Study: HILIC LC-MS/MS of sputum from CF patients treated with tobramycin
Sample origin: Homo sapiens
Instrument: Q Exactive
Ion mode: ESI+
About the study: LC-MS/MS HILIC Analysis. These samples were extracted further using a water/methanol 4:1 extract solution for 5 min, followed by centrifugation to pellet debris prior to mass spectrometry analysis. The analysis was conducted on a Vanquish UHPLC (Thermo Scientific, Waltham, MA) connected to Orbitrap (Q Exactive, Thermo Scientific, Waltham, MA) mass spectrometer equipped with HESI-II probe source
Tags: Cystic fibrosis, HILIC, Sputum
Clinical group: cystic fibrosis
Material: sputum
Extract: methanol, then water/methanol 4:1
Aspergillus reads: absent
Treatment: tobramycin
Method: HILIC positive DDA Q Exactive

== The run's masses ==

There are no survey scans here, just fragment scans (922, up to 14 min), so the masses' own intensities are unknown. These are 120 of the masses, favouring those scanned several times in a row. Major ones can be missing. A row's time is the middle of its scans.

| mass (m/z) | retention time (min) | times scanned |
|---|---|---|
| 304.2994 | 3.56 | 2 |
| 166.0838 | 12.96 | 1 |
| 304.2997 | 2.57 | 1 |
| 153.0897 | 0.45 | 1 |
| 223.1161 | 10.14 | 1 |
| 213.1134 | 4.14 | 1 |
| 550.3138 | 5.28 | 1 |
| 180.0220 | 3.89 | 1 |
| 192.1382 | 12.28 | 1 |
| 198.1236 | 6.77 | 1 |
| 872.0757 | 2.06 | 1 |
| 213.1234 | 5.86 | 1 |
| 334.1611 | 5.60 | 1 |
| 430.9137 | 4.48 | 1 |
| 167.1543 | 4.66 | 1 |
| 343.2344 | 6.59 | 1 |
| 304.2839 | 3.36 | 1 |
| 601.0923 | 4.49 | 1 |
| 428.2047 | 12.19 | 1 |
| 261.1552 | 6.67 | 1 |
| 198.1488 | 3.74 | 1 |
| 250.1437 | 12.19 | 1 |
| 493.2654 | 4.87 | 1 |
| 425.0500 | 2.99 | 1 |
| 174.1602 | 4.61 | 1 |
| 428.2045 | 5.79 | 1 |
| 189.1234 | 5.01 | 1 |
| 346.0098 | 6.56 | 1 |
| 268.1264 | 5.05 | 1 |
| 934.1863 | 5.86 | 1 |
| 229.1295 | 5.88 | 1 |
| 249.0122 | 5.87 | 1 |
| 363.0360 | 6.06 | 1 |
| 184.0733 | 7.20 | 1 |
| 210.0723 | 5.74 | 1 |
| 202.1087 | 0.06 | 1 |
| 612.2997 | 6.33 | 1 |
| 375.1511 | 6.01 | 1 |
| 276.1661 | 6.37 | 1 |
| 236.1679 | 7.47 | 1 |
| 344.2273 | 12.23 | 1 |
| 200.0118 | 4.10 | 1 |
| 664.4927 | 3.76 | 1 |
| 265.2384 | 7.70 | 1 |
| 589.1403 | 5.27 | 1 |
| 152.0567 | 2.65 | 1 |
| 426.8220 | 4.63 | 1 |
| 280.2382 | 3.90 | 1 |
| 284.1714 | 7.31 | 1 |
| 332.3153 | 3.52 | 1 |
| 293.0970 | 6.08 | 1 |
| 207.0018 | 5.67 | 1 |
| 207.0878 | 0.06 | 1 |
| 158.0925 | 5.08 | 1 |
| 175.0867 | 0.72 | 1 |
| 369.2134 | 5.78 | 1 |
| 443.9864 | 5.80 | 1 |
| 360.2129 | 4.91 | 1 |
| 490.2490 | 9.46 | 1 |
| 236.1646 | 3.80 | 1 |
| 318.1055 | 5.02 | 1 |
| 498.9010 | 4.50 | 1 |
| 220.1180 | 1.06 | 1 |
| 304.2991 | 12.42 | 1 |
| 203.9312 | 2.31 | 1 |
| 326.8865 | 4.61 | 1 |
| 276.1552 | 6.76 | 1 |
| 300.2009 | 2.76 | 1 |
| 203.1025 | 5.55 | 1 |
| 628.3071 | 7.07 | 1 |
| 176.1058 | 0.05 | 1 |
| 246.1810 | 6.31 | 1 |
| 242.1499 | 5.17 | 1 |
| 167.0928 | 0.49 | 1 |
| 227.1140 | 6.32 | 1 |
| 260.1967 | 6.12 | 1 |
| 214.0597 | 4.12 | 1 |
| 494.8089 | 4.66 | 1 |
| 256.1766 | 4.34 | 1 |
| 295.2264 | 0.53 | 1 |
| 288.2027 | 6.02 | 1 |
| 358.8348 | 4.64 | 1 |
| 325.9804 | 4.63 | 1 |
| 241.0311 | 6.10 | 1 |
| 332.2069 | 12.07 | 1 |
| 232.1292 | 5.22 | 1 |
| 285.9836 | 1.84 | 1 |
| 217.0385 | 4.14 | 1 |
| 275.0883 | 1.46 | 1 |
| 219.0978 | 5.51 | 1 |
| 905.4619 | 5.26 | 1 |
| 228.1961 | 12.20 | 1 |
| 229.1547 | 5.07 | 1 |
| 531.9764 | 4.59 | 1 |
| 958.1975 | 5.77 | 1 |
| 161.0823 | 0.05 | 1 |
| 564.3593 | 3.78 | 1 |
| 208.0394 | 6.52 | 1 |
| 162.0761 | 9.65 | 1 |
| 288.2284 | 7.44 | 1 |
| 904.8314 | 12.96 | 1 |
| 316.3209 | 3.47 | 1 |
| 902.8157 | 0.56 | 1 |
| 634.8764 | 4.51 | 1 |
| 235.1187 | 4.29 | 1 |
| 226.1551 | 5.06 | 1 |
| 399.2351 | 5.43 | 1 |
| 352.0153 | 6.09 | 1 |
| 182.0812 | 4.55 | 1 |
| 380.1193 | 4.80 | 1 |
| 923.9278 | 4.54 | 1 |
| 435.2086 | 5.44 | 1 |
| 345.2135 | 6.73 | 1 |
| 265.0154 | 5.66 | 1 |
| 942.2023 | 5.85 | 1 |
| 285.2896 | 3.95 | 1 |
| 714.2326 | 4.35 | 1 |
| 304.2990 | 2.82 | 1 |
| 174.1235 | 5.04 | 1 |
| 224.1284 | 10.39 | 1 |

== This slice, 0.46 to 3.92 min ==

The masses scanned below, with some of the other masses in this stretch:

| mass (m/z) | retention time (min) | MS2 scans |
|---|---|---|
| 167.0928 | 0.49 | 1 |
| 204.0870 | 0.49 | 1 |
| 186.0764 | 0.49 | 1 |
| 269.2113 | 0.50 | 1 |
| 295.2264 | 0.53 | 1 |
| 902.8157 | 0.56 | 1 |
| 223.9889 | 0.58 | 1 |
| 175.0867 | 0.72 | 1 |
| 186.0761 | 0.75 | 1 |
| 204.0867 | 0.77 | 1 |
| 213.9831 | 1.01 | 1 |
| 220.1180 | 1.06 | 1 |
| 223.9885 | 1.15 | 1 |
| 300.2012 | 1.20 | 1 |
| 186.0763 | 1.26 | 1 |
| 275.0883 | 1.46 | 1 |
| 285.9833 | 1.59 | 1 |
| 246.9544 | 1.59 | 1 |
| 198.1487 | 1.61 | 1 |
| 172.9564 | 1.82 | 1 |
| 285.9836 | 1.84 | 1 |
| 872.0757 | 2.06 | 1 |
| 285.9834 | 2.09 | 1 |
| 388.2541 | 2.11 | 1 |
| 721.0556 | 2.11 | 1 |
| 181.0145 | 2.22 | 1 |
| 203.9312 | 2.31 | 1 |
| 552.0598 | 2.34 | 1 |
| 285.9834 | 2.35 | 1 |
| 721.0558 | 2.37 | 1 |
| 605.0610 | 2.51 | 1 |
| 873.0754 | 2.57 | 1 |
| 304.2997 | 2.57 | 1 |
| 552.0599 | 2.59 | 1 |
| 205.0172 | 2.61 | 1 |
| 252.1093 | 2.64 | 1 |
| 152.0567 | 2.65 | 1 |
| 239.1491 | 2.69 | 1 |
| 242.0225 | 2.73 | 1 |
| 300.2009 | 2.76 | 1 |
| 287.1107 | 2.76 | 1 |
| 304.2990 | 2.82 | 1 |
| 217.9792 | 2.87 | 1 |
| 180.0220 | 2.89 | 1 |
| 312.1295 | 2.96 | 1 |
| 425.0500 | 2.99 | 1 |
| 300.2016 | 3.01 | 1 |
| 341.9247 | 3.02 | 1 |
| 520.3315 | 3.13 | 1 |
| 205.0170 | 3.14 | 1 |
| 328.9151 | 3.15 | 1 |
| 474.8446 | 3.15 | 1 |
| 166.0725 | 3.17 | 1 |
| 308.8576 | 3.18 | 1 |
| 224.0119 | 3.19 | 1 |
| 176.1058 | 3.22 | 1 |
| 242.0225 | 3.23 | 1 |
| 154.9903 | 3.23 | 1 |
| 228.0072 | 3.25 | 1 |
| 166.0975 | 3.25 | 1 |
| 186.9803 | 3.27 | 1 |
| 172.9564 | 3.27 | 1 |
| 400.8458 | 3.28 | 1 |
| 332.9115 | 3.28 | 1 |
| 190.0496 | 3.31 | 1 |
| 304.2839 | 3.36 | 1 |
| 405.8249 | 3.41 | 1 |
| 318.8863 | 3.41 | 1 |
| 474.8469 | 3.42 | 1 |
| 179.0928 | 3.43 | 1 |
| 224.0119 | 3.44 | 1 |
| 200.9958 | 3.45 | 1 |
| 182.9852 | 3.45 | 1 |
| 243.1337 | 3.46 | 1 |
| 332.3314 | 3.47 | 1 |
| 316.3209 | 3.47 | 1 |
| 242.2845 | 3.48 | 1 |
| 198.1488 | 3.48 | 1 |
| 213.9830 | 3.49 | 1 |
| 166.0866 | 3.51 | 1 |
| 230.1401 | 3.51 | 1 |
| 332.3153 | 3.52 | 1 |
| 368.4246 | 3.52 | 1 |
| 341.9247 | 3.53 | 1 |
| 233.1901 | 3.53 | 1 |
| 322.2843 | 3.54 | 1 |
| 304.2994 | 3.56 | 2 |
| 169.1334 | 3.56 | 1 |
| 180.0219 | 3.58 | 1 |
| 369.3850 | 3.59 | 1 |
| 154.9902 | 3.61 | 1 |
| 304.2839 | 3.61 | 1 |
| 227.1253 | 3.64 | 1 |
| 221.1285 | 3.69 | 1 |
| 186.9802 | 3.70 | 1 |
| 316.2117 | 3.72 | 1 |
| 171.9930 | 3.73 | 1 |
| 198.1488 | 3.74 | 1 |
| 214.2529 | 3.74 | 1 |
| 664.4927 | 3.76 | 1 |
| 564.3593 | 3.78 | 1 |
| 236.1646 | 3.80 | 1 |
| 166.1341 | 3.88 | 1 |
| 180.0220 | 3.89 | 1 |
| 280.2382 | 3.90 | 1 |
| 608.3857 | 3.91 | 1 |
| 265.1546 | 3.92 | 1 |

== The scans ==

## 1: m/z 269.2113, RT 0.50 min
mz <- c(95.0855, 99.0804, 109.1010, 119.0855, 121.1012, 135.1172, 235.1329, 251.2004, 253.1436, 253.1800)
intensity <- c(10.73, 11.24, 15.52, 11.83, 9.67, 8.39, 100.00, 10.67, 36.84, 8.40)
Tentative composition C16H29O3+. Much of the strong signal is not assigned to this ion.

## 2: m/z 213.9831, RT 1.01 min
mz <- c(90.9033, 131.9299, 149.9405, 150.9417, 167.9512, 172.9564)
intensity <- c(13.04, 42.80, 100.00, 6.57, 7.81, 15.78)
Likely inorganic or metal-containing ion. Estimated probability 0.80.

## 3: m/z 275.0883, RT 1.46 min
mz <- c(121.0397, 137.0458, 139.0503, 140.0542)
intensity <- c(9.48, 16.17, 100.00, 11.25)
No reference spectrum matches. Formula candidates: C11H19N2O2S2+ 0.22. Fragments with one fitting formula: 139.0503 C6H7N2O2+.

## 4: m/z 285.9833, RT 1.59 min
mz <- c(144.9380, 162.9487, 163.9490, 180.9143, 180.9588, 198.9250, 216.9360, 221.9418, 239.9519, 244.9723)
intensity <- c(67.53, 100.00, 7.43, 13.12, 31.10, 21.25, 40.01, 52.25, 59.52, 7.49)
Likely inorganic or metal-containing ion. Estimated probability 0.80.

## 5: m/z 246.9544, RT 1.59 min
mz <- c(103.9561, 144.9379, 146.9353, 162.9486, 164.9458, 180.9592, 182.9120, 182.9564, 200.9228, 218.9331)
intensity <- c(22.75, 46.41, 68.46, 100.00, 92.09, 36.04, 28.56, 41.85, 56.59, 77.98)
Likely inorganic or metal-containing ion. Estimated probability 0.65.

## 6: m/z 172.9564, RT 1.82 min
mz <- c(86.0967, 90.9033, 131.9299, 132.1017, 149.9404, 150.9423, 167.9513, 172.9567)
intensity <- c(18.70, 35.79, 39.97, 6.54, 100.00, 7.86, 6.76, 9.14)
Likely inorganic or metal-containing ion. Estimated probability 0.80.

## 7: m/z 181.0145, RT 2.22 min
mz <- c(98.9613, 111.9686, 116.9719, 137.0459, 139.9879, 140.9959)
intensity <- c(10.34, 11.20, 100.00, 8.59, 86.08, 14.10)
Likely inorganic or metal-containing ion. Estimated probability 0.80.

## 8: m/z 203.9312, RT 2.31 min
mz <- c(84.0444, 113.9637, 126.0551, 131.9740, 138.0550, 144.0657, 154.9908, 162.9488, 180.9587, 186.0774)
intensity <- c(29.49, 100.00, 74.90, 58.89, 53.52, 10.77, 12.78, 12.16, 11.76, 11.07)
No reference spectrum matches. No formula scored well.

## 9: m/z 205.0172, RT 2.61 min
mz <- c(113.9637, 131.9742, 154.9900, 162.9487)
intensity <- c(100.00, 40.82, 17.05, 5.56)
Likely inorganic or metal-containing ion. Estimated probability 0.80.

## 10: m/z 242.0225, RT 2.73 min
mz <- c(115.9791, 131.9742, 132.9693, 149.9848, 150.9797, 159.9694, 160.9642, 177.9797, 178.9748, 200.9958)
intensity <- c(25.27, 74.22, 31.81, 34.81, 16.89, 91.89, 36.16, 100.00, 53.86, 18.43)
Likely inorganic or metal-containing ion. Estimated probability 0.80.

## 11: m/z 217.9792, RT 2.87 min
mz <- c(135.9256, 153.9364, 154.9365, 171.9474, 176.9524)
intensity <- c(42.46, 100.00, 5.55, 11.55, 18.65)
Likely inorganic or metal-containing ion. Estimated probability 0.80.

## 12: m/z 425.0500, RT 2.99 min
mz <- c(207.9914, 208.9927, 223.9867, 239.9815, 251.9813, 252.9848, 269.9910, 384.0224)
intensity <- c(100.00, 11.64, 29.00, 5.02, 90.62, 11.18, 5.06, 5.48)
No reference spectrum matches. Formula candidates: C13H19N2O10P2+ 0.12.

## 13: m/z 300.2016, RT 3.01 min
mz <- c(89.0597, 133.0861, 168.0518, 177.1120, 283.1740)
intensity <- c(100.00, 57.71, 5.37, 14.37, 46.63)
[M+NH4]+ of C12H26O7, probably Hexaethylene glycol, OCCOCCOCCOCCOCCOCCO. Estimated probability 0.72.
Assigned peaks:
  89.0597 C4H9O2+
  133.0861 C6H13O3+
  283.1740 C12H27O7+ (NH3 lost)
Ranked candidates for C12H26O7 [M+NH4]+:
  Hexaethylene glycol, OCCOCCOCCOCCOCCOCCO, p=0.72
  none of these, p=0.28

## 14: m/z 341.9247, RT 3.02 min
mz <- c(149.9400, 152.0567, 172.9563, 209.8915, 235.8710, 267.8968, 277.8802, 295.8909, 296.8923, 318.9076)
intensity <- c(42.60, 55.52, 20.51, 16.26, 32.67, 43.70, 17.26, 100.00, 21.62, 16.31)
Likely inorganic or metal-containing ion. Estimated probability 0.80.

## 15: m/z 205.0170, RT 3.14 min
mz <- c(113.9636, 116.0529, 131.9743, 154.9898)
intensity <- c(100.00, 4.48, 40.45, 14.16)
Likely inorganic or metal-containing ion. Estimated probability 0.80.

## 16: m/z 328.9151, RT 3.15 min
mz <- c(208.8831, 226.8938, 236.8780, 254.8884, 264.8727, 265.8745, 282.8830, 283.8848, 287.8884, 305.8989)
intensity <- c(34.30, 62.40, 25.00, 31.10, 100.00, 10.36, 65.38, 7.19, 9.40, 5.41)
Likely inorganic or metal-containing ion. Estimated probability 0.80.

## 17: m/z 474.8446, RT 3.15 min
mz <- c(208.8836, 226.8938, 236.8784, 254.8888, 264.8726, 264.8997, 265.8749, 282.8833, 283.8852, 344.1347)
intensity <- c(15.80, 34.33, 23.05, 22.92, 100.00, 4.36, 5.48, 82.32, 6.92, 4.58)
Likely inorganic or metal-containing ion. Estimated probability 0.65.

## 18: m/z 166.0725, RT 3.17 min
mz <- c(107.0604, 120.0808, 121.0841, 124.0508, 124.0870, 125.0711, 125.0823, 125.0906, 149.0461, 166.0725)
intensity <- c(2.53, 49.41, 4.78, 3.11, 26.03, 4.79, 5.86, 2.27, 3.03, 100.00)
Tentative composition C6H8N5O+.

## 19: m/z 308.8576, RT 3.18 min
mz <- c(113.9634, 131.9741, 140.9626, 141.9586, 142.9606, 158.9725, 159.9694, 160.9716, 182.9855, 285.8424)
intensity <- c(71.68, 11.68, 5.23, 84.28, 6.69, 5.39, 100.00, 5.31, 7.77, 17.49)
Likely inorganic or metal-containing ion. Estimated probability 0.80.

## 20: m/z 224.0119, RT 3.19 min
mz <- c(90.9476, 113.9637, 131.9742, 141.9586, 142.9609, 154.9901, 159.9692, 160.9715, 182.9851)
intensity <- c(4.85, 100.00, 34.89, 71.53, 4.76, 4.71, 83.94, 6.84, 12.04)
Likely inorganic or metal-containing ion. Estimated probability 0.80.

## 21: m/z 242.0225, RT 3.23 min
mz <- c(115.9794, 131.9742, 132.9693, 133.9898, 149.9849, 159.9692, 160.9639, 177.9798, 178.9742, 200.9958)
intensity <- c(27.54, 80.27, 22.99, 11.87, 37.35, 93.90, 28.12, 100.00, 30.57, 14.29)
Likely inorganic or metal-containing ion. Estimated probability 0.80.

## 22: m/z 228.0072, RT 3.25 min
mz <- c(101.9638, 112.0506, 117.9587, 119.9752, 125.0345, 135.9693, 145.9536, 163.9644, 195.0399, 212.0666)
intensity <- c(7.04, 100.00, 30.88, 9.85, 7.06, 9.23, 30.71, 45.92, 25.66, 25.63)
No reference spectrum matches. No formula scored well. Fragments with one fitting formula: 125.0345 C5H5N2O2+.

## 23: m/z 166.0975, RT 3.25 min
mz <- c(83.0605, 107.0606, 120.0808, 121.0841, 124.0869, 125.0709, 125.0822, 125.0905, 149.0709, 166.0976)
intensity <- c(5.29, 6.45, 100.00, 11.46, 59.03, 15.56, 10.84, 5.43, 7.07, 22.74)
Composition C8H12N3O+; not identified further.

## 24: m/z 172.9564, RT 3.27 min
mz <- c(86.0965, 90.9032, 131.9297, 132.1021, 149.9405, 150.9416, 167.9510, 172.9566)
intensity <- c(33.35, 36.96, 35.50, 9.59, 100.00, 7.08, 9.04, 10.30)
Likely inorganic or metal-containing ion. Estimated probability 0.80.

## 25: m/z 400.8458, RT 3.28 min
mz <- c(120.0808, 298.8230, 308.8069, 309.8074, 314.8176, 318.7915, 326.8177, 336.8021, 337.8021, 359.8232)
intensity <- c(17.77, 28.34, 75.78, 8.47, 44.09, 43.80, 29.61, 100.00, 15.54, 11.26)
Likely inorganic or metal-containing ion. Estimated probability 0.80.

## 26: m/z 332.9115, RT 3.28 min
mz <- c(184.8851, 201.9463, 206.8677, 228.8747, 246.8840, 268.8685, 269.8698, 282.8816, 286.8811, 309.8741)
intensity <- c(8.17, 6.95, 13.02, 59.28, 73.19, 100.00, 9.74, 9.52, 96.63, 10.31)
Likely inorganic or metal-containing ion. Estimated probability 0.80.

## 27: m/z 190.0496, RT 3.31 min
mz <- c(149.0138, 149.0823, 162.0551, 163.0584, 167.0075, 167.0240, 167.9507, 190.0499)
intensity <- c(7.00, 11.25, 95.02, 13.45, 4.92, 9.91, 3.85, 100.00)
Ion C10H8NO3+, likely [M+H]+ of C10H7NO3; structure open. A better scan would help confirm this. Estimated probability 0.83.
Assigned peaks:
  162.0551 C9H8NO2+ (CO lost)
  190.0499 precursor
Ranked candidates for C10H7NO3 [M+H]+:
  Kynurenic acid, O=C(O)c1cc(=O)c2ccccc2[nH]1, p=0.37
  (8-hydroxyquinolin-2-yl) formate, O=COc1ccc2cccc(O)c2n1, p=0.08
  8-hydroxy-2-quinolinecarboxylic acid, O=C(O)c1ccc2cccc(O)c2n1, p=0.03
  none of these, p=0.52

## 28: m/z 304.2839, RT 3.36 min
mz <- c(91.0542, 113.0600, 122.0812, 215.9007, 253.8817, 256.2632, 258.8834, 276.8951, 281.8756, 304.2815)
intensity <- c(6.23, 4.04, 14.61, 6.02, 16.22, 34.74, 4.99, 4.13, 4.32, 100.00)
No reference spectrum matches. No formula scored well. Fragments with one fitting formula: 122.0812 C4H12NO3+, 91.0542 C7H7+.

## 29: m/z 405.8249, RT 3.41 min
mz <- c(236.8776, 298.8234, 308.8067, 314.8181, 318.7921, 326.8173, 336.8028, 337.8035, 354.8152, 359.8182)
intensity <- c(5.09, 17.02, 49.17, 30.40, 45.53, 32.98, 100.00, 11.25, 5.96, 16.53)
Likely inorganic or metal-containing ion. Estimated probability 0.80.

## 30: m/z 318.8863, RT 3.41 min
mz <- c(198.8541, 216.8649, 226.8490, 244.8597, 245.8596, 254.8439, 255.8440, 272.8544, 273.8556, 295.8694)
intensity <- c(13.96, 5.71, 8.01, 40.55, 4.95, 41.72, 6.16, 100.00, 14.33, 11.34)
Likely inorganic or metal-containing ion. Estimated probability 0.80.

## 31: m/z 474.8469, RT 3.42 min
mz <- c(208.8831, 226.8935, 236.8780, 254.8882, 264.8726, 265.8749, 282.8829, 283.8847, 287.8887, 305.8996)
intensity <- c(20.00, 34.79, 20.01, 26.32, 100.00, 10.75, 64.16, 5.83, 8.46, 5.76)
Likely inorganic or metal-containing ion. Estimated probability 0.80.

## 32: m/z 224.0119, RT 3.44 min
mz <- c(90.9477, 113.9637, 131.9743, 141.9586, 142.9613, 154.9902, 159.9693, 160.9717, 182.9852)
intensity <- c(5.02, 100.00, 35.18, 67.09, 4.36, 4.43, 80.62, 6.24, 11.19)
Likely inorganic or metal-containing ion. Estimated probability 0.80.

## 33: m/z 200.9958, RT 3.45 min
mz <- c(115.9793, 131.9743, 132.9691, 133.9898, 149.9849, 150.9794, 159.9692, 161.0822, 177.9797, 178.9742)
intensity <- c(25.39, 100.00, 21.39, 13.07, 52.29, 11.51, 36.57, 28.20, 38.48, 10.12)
Likely inorganic or metal-containing ion. Estimated probability 0.80.

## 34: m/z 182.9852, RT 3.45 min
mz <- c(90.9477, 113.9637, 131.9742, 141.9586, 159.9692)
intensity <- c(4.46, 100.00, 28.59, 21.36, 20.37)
Likely inorganic or metal-containing ion. Estimated probability 0.80.

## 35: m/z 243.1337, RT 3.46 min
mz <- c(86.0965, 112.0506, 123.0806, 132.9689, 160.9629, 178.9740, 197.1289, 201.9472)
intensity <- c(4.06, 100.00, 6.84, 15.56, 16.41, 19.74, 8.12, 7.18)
Tentative composition C11H19N2O4+. This spectrum alone may not be enough to confirm it.

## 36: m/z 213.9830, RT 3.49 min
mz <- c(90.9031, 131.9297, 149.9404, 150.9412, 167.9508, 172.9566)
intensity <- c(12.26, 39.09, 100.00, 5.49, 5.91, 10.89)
Likely inorganic or metal-containing ion. Estimated probability 0.80.

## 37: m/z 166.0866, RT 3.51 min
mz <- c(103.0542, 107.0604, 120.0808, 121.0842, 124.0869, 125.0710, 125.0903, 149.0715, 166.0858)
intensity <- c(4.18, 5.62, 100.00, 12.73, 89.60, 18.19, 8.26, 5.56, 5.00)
[M+H]+ of C9H11NO2; a weak lead is Phenylalanine, NC(Cc1ccccc1)C(=O)O or something close to it.

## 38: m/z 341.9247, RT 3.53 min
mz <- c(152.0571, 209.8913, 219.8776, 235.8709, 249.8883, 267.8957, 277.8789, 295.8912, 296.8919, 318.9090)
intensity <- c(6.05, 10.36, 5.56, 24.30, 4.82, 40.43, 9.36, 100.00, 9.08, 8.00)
Likely inorganic or metal-containing ion. Estimated probability 0.80.

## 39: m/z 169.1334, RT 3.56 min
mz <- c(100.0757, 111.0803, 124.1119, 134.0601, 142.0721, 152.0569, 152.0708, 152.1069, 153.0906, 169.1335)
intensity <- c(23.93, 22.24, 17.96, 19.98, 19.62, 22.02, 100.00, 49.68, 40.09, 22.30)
Ion C9H17N2O+, likely [M+H]+ of C9H16N2O; structure open. Much of the strong signal is not assigned to this ion.

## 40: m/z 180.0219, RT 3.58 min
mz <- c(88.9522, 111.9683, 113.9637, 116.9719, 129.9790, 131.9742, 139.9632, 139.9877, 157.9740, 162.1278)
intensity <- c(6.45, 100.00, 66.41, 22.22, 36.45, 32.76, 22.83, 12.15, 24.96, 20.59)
Likely inorganic or metal-containing ion. Estimated probability 0.80.

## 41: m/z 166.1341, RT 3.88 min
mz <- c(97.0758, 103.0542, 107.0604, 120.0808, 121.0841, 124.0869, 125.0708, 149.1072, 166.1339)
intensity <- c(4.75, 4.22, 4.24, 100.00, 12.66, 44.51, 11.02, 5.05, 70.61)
Ion C9H16N3+, likely [M+H]+ of C9H15N3; structure open. Estimated probability 0.88.
Assigned peaks:
  97.0758 C5H9N2+ (C4H7N lost)
  107.0604 C6H7N2+ (C3H9N lost)
  120.0808 C8H10N+ (CH6N2 lost)
  124.0869 C6H10N3+ (C3H6 lost)
  149.1072 C9H13N2+ (NH3 lost)
  166.1339 precursor

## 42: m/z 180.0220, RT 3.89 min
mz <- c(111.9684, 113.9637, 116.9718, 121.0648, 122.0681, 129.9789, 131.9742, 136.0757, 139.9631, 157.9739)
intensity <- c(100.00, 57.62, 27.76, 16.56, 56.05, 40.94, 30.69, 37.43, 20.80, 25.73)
Likely inorganic or metal-containing ion. Estimated probability 0.80.

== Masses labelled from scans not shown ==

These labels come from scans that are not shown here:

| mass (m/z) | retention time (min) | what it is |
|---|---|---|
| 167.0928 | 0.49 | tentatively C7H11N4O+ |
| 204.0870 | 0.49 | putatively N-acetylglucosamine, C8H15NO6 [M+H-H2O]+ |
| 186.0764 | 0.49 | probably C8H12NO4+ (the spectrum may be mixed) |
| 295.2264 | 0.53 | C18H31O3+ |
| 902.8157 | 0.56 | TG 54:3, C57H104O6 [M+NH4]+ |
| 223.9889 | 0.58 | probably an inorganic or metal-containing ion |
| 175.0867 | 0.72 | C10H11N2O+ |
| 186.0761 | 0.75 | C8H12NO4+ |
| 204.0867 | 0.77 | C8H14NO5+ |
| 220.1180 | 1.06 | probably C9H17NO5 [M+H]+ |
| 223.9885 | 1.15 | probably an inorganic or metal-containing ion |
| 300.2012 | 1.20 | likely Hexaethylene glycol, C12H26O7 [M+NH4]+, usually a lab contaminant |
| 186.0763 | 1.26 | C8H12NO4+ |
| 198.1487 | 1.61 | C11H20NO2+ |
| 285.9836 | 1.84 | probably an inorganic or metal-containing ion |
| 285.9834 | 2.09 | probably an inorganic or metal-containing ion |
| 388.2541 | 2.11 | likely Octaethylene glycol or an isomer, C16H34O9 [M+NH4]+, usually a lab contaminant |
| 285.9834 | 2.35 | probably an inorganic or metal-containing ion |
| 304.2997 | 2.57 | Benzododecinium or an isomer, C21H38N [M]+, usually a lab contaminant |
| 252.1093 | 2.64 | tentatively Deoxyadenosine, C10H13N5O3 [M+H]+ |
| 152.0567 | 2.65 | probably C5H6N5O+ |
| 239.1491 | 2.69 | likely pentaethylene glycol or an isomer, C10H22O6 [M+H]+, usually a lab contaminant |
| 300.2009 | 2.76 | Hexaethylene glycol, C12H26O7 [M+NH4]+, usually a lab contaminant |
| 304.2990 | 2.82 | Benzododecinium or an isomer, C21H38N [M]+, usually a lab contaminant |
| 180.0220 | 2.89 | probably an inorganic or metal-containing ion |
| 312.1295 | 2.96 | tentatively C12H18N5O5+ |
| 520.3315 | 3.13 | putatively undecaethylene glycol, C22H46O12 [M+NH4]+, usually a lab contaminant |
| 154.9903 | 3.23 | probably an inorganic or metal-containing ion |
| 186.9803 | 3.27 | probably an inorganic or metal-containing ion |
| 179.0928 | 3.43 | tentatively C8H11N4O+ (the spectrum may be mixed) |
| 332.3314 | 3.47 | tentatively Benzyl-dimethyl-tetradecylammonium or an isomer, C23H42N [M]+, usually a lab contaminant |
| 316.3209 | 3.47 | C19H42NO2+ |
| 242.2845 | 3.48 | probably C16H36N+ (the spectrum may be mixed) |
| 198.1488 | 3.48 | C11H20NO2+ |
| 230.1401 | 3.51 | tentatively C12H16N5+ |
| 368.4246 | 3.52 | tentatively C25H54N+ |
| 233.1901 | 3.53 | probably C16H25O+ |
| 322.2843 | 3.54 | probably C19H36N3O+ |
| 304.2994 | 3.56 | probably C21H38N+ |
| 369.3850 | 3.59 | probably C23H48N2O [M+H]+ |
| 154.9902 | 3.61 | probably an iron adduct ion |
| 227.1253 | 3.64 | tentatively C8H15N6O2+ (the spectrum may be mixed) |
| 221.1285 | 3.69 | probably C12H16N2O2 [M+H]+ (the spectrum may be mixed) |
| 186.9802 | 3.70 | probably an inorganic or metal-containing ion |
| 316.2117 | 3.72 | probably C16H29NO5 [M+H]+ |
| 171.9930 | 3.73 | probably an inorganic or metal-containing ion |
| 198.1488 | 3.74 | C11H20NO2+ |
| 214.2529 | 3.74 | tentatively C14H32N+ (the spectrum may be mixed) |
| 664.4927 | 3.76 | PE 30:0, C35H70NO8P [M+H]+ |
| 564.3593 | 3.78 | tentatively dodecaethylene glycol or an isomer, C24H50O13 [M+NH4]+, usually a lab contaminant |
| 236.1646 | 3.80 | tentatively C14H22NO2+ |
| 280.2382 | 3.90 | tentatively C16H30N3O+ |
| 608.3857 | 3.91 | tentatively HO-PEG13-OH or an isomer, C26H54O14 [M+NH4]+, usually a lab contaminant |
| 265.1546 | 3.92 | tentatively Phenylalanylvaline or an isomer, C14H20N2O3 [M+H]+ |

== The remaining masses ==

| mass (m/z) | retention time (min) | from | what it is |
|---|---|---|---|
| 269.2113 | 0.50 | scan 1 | tentatively C16H29O3+ (the spectrum may be mixed) |
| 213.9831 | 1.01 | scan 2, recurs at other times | probably an inorganic or metal-containing ion (perhaps background, or a peak's tail) |
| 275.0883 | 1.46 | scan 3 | unlabelled |
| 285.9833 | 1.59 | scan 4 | probably an inorganic or metal-containing ion |
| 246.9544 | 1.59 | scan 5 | probably an inorganic or metal-containing ion |
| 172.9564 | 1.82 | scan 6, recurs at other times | probably an inorganic or metal-containing ion (perhaps background, or a peak's tail) |
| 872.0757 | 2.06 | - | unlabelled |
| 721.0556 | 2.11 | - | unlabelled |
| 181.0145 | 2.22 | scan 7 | probably an inorganic or metal-containing ion |
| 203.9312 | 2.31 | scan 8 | unlabelled |
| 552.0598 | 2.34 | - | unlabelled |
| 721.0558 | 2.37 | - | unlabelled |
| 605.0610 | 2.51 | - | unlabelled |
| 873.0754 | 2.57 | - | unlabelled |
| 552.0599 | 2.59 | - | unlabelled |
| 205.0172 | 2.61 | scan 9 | probably an inorganic or metal-containing ion |
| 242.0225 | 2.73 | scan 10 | probably an inorganic or metal-containing ion |
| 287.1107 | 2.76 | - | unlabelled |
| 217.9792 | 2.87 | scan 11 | probably an inorganic or metal-containing ion |
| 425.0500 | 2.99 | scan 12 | unlabelled |
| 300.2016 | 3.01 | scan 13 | likely Hexaethylene glycol, C12H26O7 [M+NH4]+, usually a lab contaminant |
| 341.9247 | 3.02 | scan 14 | probably an inorganic or metal-containing ion |
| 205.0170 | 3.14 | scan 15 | probably an inorganic or metal-containing ion |
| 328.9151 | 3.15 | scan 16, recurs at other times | probably an inorganic or metal-containing ion (perhaps background, or a peak's tail) |
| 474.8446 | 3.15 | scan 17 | probably an inorganic or metal-containing ion |
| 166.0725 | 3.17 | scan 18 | tentatively C6H8N5O+ |
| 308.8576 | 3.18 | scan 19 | probably an inorganic or metal-containing ion |
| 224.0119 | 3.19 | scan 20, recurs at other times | probably an inorganic or metal-containing ion (perhaps background, or a peak's tail) |
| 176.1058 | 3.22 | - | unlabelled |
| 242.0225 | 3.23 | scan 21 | probably an inorganic or metal-containing ion |
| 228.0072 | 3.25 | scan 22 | unlabelled |
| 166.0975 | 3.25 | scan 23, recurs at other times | probably C8H12N3O+ (perhaps background, or a peak's tail) |
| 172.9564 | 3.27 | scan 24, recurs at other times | probably an inorganic or metal-containing ion (perhaps background, or a peak's tail) |
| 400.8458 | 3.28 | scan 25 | probably an inorganic or metal-containing ion |
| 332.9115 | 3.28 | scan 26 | probably an inorganic or metal-containing ion |
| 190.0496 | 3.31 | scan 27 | probably C10H7NO3 [M+H]+ |
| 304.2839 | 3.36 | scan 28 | unlabelled |
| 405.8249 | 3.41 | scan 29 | probably an inorganic or metal-containing ion |
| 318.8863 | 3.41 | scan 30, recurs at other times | probably an inorganic or metal-containing ion (perhaps background, or a peak's tail) |
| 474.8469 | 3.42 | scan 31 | probably an inorganic or metal-containing ion |
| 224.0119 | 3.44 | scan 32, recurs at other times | probably an inorganic or metal-containing ion (perhaps background, or a peak's tail) |
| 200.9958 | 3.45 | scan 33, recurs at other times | probably an inorganic or metal-containing ion (perhaps background, or a peak's tail) |
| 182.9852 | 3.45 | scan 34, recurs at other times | probably an inorganic or metal-containing ion (perhaps background, or a peak's tail) |
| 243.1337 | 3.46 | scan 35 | tentatively C11H19N2O4+ |
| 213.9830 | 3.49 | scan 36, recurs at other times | probably an inorganic or metal-containing ion (perhaps background, or a peak's tail) |
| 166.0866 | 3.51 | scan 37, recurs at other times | tentatively Phenylalanine or an isomer, C9H11NO2 [M+H]+ (perhaps background, or a peak's tail) |
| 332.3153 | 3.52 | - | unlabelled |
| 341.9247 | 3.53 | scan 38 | probably an inorganic or metal-containing ion |
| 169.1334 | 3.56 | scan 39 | probably C9H16N2O [M+H]+ (the spectrum may be mixed) |
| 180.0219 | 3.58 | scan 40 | probably an inorganic or metal-containing ion |
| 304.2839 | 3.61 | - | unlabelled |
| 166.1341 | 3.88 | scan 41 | probably C9H15N3 [M+H]+ |
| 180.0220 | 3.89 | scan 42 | probably an inorganic or metal-containing ion |